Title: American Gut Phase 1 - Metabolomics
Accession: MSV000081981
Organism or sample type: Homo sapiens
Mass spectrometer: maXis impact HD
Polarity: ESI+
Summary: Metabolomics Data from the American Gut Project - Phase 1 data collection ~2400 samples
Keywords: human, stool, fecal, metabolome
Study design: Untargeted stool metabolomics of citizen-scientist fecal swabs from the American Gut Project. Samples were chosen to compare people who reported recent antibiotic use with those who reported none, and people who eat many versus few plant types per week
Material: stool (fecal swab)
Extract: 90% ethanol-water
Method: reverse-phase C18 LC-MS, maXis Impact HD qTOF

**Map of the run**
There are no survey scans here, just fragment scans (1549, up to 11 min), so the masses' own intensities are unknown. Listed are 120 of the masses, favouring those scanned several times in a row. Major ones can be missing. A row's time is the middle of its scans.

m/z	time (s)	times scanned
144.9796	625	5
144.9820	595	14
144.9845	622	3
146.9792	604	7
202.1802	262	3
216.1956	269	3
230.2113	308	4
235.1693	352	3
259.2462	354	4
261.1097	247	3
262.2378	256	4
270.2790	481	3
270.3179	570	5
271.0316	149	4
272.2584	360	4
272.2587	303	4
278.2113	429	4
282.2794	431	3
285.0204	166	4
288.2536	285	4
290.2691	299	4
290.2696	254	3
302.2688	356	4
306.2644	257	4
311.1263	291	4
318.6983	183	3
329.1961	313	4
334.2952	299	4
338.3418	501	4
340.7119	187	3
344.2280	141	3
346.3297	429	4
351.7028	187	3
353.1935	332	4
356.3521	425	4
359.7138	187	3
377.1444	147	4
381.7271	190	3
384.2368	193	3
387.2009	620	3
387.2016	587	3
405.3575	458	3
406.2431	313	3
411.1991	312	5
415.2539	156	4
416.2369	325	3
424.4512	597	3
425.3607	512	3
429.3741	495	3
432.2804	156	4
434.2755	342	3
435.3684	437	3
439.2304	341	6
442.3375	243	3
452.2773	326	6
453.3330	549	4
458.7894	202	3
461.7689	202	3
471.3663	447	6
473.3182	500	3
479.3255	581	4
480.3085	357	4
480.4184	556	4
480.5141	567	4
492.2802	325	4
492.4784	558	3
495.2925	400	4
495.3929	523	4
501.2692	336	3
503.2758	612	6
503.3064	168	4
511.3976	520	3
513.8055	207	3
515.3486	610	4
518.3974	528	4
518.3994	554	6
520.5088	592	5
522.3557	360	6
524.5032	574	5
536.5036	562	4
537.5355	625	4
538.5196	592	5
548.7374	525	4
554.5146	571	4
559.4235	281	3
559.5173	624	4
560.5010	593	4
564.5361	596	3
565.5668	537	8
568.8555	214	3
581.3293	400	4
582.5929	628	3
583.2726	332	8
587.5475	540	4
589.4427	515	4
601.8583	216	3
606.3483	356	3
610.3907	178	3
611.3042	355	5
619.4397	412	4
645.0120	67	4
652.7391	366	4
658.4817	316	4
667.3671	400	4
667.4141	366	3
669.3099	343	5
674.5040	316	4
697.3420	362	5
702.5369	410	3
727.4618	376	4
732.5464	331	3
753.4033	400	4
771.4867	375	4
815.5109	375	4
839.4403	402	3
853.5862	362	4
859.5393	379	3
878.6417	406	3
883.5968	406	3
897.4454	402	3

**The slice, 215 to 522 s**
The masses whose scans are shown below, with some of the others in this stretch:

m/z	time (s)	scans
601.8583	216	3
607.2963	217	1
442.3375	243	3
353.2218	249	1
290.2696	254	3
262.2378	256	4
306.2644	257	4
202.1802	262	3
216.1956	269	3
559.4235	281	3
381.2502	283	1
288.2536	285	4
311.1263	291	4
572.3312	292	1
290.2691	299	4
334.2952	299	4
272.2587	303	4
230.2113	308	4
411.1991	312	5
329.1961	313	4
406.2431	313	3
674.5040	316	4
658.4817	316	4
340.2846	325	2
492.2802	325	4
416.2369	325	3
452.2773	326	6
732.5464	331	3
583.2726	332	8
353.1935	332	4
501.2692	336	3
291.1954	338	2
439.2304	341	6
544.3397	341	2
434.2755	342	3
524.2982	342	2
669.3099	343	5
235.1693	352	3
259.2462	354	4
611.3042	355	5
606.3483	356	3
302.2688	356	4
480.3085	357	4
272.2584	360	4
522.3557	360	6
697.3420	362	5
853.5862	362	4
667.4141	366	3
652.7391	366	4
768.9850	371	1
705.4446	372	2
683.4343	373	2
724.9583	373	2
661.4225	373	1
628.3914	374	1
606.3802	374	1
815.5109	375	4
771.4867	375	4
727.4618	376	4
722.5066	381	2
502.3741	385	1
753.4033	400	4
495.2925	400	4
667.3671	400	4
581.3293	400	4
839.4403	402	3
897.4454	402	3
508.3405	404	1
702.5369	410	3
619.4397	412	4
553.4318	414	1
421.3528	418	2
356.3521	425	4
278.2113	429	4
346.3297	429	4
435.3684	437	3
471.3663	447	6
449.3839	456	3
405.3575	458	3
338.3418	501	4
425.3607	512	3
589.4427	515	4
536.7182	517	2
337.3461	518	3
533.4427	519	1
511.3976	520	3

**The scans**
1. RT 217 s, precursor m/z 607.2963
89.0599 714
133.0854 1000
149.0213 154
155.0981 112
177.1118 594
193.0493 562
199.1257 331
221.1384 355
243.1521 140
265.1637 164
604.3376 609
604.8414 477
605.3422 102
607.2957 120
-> C28H47O14+; most likely C28H46O14 as [M+H]+. No structure assigned. Estimated probability 0.97. Class: Benzene and substituted derivatives.
Peak assignments: 89.0599: C4H9O2+; 193.0493: C10H9O4+; 221.1384: C10H21O5+; 265.1637: C12H25O6+; 607.2957: C28H47O14+ (precursor)
Chance of each structure for C28H46O14 [M+H]+: O=C(O)c1ccccc1C(=O)OCCOCCOCCOCCOCCOCCOCCOCCOCCOCCO (in silico) 7%; O=C(OCCOCCOCCOCCOCCO)c1ccc(C(=O)OCCOCCOCCOCCOCCO)cc1 4%; O=C(OCCOCCOCCOCCOCCO)c1ccccc1C(=O)OCCOCCOCCOCCOCCO (in silico) 3%; not listed 86%

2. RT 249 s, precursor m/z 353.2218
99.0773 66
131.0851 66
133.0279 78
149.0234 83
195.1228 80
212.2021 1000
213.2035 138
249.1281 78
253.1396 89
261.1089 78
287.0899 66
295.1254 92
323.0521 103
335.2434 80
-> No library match. No confident formula. Neutral losses: C2H8NO4P to 212.2021. Small ions: 131.0851 C10H11+.

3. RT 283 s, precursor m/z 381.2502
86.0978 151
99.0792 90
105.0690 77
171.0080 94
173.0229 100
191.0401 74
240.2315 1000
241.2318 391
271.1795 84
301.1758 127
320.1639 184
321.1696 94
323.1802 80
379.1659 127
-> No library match. No confident formula. Neutral losses: C2H8NO4P to 240.2315. Small ions: 105.0690 C8H9+.

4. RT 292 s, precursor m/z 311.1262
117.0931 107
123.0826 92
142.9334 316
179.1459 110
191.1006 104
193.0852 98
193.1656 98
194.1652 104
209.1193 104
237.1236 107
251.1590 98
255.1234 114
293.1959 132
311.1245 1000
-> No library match. No confident formula.

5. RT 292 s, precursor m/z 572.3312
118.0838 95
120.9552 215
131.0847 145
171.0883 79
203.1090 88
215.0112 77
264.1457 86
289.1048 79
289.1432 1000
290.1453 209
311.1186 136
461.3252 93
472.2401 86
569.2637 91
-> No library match. No confident formula. Small ions: 131.0847 C10H11+.

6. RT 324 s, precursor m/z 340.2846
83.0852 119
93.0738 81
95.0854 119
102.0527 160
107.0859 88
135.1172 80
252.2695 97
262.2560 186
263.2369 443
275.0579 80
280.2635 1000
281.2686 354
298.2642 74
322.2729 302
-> The ion is C20H38NO3+. May be an in-source fragment. Estimated probability 1.00.
Peak assignments: 83.0852: C6H11+; 95.0854: C7H11+; 107.0859: C8H11+; 135.1172: C10H15+; 252.2695: C17H34N+ loss of C3H4O3; 263.2369: C18H31O+ loss of C2H7NO2; 280.2635: C18H34NO+ loss of C2H4O2; 322.2729: C20H36NO2+ loss of H2O

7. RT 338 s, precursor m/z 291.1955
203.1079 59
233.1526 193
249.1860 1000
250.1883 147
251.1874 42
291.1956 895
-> The ion is C18H27O3+. Estimated probability 1.00.
Peak assignments: 233.1526: C15H21O2+ loss of C3H6O; 249.1860: C16H25O2+ loss of C2H2O; 291.1956: C18H27O3+ (precursor)
Chance of each structure: COC(=O)CC(O)c1cc(C(C)(C)C)c(O)c(C(C)(C)C)c1 as [M+H-H2O]+ 8%; 1-(3,5-ditert-butyl-4-hydroxyphenyl)butane-1,3-dione, CC(=O)CC(=O)c1cc(C(C)(C)C)c(O)c(C(C)(C)C)c1 as [M+H]+ 5%; not listed 87%

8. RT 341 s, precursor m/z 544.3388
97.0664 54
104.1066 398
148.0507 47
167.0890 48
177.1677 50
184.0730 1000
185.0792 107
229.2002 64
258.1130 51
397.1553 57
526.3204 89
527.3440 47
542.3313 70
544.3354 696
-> [M+H]+ of LPC 20:4, C28H50NO7P (rule-based lipid annotation).
Peak assignments: 104.1066: C5H14NO+; 184.0730: C5H15NO4P+; 258.1130: C15H16NO3+

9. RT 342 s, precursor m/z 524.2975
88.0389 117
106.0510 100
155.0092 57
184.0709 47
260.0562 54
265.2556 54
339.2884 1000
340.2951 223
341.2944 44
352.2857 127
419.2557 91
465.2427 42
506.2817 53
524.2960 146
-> Level 3: C24H46NO9P | [M+H]+ | LPS 18:1 or isomer.
Peak assignments: 88.0389: C3H6NO2+; 155.0092: C3H8O5P+; 339.2884: C21H39O3+; 352.2857: C21H38NO3+; 524.2960: C24H47NO9P+ (precursor)

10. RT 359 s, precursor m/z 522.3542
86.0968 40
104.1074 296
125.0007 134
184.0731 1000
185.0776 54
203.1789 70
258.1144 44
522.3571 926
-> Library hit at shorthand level: LPC 18:1 | C26H52NO7P | [M+H]+.
Peak assignments: 86.0968: C5H12N+; 104.1074: C5H14NO+; 184.0731: C5H15NO4P+; 522.3571: C26H53NO7P+ (precursor)

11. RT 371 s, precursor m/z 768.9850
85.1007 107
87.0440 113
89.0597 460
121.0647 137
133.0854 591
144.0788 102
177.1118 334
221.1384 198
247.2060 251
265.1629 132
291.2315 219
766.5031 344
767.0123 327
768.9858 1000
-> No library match. No confident formula. Small ions: 89.0597 C4H9O2+, 87.0440 C4H7O2+, 85.1007 C6H13+. Often a marker: 89.0597 (polyethylene glycol unit); isomers are possible.

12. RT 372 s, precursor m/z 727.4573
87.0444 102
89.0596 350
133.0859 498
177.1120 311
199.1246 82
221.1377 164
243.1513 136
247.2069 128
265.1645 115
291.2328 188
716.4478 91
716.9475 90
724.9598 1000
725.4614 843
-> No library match. No confident formula. Small ions: 89.0596 C4H9O2+, 87.0444 C4H7O2+. Often a marker: 89.0596 (polyethylene glycol unit); isomers are possible.

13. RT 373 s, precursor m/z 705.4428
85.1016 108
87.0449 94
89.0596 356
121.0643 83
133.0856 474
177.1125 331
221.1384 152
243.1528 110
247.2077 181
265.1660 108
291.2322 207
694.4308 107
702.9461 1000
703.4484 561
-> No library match. No confident formula. Small ions: 89.0596 C4H9O2+, 85.1016 C6H13+. Often a marker: 89.0596 (polyethylene glycol unit); isomers are possible.

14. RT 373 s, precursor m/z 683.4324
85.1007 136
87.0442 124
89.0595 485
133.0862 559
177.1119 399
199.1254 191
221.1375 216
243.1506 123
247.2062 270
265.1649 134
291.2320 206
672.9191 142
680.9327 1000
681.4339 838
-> Ion formula probably C35H64NaO11+. This scan alone may not settle the call. Estimated probability 0.75.
Peak assignments: 85.1007: C6H13+; 87.0442: C4H7O2+; 89.0595: C4H9O2+; 221.1375: C10H21O5+; 247.2062: C17H27O+; 265.1649: C12H25O6+; 291.2320: C19H31O2+
Chance of each structure for C35H64O11 [M+Na]+: CCCCCCCCCc1ccc(OCCOCCOCCOCCOCCOCCOCCOCCOCCOCCO)cc1 15%; CC(C)(C)CC(C)(C)c1ccc(OCCOCCCOCCOCCOCCOCCOCCOCCOCCOCCO)cc1 (in silico) 6%; CCCCCCCCCc1ccccc1OCCOCCOCCOCCOCCOCCOCCOCCOCCOCCO 5%; not listed 74%

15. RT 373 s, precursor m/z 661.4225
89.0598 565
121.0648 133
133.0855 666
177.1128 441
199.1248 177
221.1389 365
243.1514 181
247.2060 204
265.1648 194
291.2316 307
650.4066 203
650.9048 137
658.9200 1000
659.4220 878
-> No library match. No confident formula. Small ions: 121.0648 C8H9O+, 89.0598 C4H9O2+. Often a marker: 89.0598 (polyethylene glycol unit); isomers are possible.

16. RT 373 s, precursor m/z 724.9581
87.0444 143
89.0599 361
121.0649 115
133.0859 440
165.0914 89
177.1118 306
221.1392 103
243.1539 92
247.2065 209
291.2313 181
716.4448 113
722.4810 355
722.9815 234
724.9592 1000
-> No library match. No confident formula. Small ions: 165.0914 C10H13O2+, 121.0649 C8H9O+, 89.0599 C4H9O2+, 87.0444 C4H7O2+. Often a marker: 89.0599 (polyethylene glycol unit); isomers are possible.

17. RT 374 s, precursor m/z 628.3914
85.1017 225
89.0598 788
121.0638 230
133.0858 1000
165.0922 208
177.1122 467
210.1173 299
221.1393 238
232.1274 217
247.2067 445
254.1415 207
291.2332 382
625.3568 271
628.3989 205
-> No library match. No confident formula. Small ions: 89.0598 C4H9O2+, 85.1017 C6H13+. Often a marker: 89.0598 (polyethylene glycol unit); isomers are possible.

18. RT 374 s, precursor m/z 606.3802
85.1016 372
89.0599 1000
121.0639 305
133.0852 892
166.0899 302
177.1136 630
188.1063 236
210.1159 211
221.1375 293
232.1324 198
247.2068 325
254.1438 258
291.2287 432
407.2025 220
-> Ion formula probably C28H57NNaO11+. This ion alone may not settle the call. Estimated probability 0.70.
Peak assignments: 85.1016: C6H13+; 89.0599: C4H9O2+; 121.0639: C8H9O+; 188.1063: C12H14NO+; 221.1375: C10H21O5+; 232.1324: C14H18NO2+; 291.2287: C17H32NaO2+

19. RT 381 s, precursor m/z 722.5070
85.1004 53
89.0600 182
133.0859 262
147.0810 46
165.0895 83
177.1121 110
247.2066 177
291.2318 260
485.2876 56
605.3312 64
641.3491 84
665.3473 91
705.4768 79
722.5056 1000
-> Tentatively CCCCCCCCCc1ccc(OCCOCCOCCOCCOCCOCCOCCOCCOCCOCCOCCO)cc1 (C37H68O12, [M+NH4]+). Estimated probability 0.64.
Peak assignments: 85.1004: C6H13+; 89.0600: C4H9O2+; 147.0810: C10H11O+; 247.2066: C17H27O+; 291.2318: C19H31O2+; 705.4768: C37H69O12+ loss of NH3; 722.5056: C37H72NO12+ (precursor)
Chance of each structure for C37H68O12 [M+NH4]+: CCCCCCCCCc1ccc(OCCOCCOCCOCCOCCOCCOCCOCCOCCOCCOCCO)cc1 64%; not listed 36%

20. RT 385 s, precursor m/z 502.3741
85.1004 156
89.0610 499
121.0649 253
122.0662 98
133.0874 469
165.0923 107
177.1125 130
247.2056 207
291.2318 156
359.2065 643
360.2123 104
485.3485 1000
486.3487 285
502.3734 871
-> The ion is C27H52NO7+. Estimated probability 0.90.
Peak assignments: 85.1004: C6H13+; 121.0649: C8H9O+; 247.2056: C17H27O+; 359.2065: C18H31O7+; 485.3485: C27H49O7+ loss of NH3; 502.3734: C27H52NO7+ (precursor)

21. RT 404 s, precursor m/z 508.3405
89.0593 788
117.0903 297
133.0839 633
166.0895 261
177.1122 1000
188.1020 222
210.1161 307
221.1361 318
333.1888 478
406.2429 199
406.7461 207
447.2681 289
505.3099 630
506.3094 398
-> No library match. No confident formula. Small ions: 89.0593 C4H9O2+. Often a marker: 89.0593 (polyethylene glycol unit); isomers are possible.

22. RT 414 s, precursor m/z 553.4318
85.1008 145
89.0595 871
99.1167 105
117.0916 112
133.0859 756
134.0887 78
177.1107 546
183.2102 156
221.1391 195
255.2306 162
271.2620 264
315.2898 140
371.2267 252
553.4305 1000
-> C29H61O9+; most likely C29H60O9 as [M+H]+. No structure assigned. Estimated probability 0.92.
Peak assignments: 85.1008: C6H13+; 89.0595: C4H9O2+; 99.1167: C7H15+; 117.0916: C6H13O2+; 183.2102: C13H27+; 221.1391: C10H21O5+; 255.2306: C16H31O2+; 271.2620: C17H35O2+; 315.2898: C19H39O3+; 371.2267: C16H35O9+; 553.4305: C29H61O9+ (precursor)
Chance of each structure for C29H60O9 [M+H]+: CCCCCCCCCCCCCOCCOCCOCCOCCOCCOCCOCCOCCO 23%; not listed 77%

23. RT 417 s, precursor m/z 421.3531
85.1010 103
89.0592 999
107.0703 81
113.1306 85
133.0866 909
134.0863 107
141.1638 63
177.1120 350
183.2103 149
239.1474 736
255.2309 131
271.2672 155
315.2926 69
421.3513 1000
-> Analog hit: Laureth-5 | CCCCCCCCCCCCOCCOCCOCCOCCOCCO | [M+H]+ | delta +14.0157 | +CH2. Formula C23H48O6, [M+H]+. Probably one more CH2 (methylated form or homolog); the site is not known. The scaffold is a hypothesis.
Peak assignments: 85.1010: C6H13+; 141.1638: C10H21+; 183.2103: C13H27+; 239.1474: C10H23O6+; 421.3513: C23H49O6+ (precursor)

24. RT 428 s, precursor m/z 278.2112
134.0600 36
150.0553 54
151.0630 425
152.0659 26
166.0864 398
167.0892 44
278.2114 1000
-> 2-Ethylhexyl 4-(dimethylamino)benzoate, CCCCC(CC)COC(=O)c1ccc(N(C)C)cc1; C17H27NO2, [M+H]+. No standard was run. Estimated probability 0.96.
Peak assignments: 134.0600: C8H8NO+; 150.0553: C8H8NO2+; 151.0630: C8H9NO2+•; 166.0864: C9H12NO2+ (piece *OC(=O)c1ccc(N(C)C)cc1); 278.2114: C17H28NO2+ (precursor)
Chance of each structure for C17H27NO2 [M+H]+: 2-Ethylhexyl 4-(dimethylamino)benzoate, CCCCC(CC)COC(=O)c1ccc(N(C)C)cc1 96%; not listed 4%

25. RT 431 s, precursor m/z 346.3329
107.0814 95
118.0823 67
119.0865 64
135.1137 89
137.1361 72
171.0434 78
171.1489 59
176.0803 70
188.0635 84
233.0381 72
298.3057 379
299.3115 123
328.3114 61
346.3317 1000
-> Ion formula probably C20H44NO3+. This scan alone may not settle the call.

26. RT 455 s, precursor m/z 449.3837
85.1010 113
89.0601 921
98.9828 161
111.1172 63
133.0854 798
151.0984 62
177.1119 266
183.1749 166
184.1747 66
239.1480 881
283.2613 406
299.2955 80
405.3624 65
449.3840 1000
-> The ion is C25H53O6+. Estimated probability 0.99.
Peak assignments: 85.1010: C6H13+; 111.1172: C8H15+; 183.1749: C12H23O+; 239.1480: C10H23O6+; 299.2955: C19H39O2+; 449.3840: C25H53O6+ (precursor)

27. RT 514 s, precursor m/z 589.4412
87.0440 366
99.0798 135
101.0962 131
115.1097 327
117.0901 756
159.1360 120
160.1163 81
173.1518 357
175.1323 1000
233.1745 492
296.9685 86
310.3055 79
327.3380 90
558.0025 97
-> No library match. No confident formula. Small ions: 101.0962 C6H13O+, 87.0440 C4H7O2+.

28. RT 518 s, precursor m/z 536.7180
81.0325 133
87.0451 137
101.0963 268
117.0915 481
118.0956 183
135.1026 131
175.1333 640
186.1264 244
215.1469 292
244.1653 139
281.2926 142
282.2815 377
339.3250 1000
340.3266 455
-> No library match. No confident formula. Small ions: 117.0915 C6H13O2+, 101.0963 C6H13O+.

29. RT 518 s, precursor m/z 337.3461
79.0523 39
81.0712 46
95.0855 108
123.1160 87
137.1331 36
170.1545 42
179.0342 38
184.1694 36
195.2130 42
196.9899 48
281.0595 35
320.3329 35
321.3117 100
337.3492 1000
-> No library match. No confident formula. Small ions: 137.1331 C10H17+, 123.1160 C9H15+, 95.0855 C7H11+.

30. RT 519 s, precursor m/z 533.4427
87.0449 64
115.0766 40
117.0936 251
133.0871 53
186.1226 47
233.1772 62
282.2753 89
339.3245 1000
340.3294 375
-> C30H61O7+; most likely C30H60O7 as [M+H]+. No structure assigned. This scan alone may not settle the call. Estimated probability 0.76.
Peak assignments: 87.0449: C4H7O2+; 339.3245: C22H43O2+
Chance of each structure for C30H60O7 [M+H]+: CCCCCCCCCCCCCCCCCCCC(=O)OCCOCCOCCOCCOCCO (in silico) 16%; not listed 84%

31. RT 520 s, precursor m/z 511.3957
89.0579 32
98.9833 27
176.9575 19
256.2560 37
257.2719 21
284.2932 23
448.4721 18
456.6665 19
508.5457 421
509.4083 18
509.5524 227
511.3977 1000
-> Ion formula probably C28H56NaO6+. This scan alone may not settle the call.

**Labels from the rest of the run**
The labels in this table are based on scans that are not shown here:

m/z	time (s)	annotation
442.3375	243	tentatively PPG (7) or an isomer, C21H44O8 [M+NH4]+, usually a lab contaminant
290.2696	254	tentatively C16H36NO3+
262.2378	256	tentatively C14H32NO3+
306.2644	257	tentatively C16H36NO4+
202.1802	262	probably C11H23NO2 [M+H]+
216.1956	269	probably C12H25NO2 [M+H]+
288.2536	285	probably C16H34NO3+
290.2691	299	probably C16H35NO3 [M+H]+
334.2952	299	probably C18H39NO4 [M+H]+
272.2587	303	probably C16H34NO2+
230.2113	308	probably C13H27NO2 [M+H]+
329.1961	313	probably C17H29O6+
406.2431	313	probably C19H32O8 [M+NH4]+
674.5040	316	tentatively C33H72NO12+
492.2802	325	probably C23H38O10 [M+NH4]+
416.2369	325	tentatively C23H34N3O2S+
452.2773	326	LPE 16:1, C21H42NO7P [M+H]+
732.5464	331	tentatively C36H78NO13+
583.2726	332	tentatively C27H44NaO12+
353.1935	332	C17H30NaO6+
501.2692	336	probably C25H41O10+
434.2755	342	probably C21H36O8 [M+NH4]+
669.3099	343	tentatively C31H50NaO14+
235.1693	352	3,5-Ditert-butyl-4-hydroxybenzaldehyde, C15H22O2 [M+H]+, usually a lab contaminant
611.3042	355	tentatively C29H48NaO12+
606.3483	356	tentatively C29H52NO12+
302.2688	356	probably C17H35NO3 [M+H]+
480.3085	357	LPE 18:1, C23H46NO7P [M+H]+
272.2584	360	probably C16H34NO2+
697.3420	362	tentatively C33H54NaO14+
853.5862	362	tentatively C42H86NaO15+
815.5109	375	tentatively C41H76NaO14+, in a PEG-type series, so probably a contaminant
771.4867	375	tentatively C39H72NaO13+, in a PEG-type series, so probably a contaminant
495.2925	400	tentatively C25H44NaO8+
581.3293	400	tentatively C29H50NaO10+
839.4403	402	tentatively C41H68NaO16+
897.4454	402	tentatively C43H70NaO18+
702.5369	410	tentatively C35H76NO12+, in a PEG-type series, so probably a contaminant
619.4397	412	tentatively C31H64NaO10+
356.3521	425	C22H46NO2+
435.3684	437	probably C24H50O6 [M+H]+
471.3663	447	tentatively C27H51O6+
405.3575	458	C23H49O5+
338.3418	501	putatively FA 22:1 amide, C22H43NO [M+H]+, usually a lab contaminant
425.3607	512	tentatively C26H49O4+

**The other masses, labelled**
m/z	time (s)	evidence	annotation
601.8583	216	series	likely an ethoxylated polymer, one of a series 44.026 Da apart in neutral mass
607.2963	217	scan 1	probably C28H46O14 [M+H]+
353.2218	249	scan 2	unknown
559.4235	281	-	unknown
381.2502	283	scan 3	unknown
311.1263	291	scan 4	unknown
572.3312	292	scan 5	unknown
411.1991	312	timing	probably [M+Na]+ of the molecule that gives 406.2431 (C19H32O8)
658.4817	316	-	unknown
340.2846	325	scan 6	C20H38NO3+
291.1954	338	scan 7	C18H27O3+
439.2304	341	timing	probably [M+Na]+ of the molecule that gives 434.2755 (C21H36O8)
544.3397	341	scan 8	LPC 20:4, C28H50NO7P [M+H]+
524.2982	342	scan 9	tentatively LPS 18:1 or an isomer, C24H46NO9P [M+H]+
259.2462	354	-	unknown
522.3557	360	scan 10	putatively LPC 18:1, C26H52NO7P [M+H]+
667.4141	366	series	likely an ethoxylated polymer, one of a series 44.026 Da apart in neutral mass
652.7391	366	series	likely an ethoxylated polymer, one of a series 44.026 Da apart in neutral mass
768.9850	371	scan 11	unknown
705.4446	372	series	likely an ethoxylated polymer, one of a series 44.026 Da apart in neutral mass
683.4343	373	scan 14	tentatively C35H64NaO11+, in a PEG-type series, so probably a contaminant
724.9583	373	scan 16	unknown
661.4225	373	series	likely an ethoxylated polymer, one of a series 44.026 Da apart in neutral mass
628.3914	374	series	likely an ethoxylated polymer, one of a series 44.026 Da apart in neutral mass
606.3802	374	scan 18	tentatively C28H57NNaO11+, in a PEG-type series, so probably a contaminant
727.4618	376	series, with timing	probably [M+Na]+ of the molecule that gives 722.5066 (C37H68O12), usually a lab contaminant
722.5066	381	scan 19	tentatively CCCCCCCCCc1ccc(OCCOCCOCCOCCOCCOCCOCCOCCOCCOCCOCCO)cc1, C37H68O12 [M+NH4]+, usually a lab contaminant
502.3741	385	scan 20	C27H52NO7+, in a PEG-type series, so probably a contaminant
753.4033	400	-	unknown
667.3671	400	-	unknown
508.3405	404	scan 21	unknown
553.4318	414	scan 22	probably C29H60O9 [M+H]+, in a PEG-type series, so probably a contaminant
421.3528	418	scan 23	probably C23H48O6 [M+H]+, in a PEG-type series, so probably a contaminant
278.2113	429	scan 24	2-Ethylhexyl 4-(dimethylamino)benzoate, C17H27NO2 [M+H]+
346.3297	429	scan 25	tentatively C20H44NO3+
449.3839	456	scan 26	C25H53O6+
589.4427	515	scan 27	unknown
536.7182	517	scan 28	unknown
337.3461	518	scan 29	unknown
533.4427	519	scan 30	probably C30H60O7 [M+H]+
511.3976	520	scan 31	tentatively C28H56NaO6+

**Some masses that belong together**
- At 313 s, 2 masses probably come from one molecule, C19H32O8: 406.2431 [M+NH4]+ and 411.1991 [M+Na]+.
- At 342 s, 2 masses probably come from one molecule, C21H36O8: 434.2755 [M+NH4]+ and 439.2304 [M+Na]+.
- At 381 s, 2 masses probably come from one molecule, tentatively CCCCCCCCCc1ccc(OCCOCCOCCOCCOCCOCCOCCOCCOCCOCCOCCO)cc1 (C37H68O12), usually a lab contaminant: 722.5066 [M+NH4]+ and 727.4618 [M+Na]+.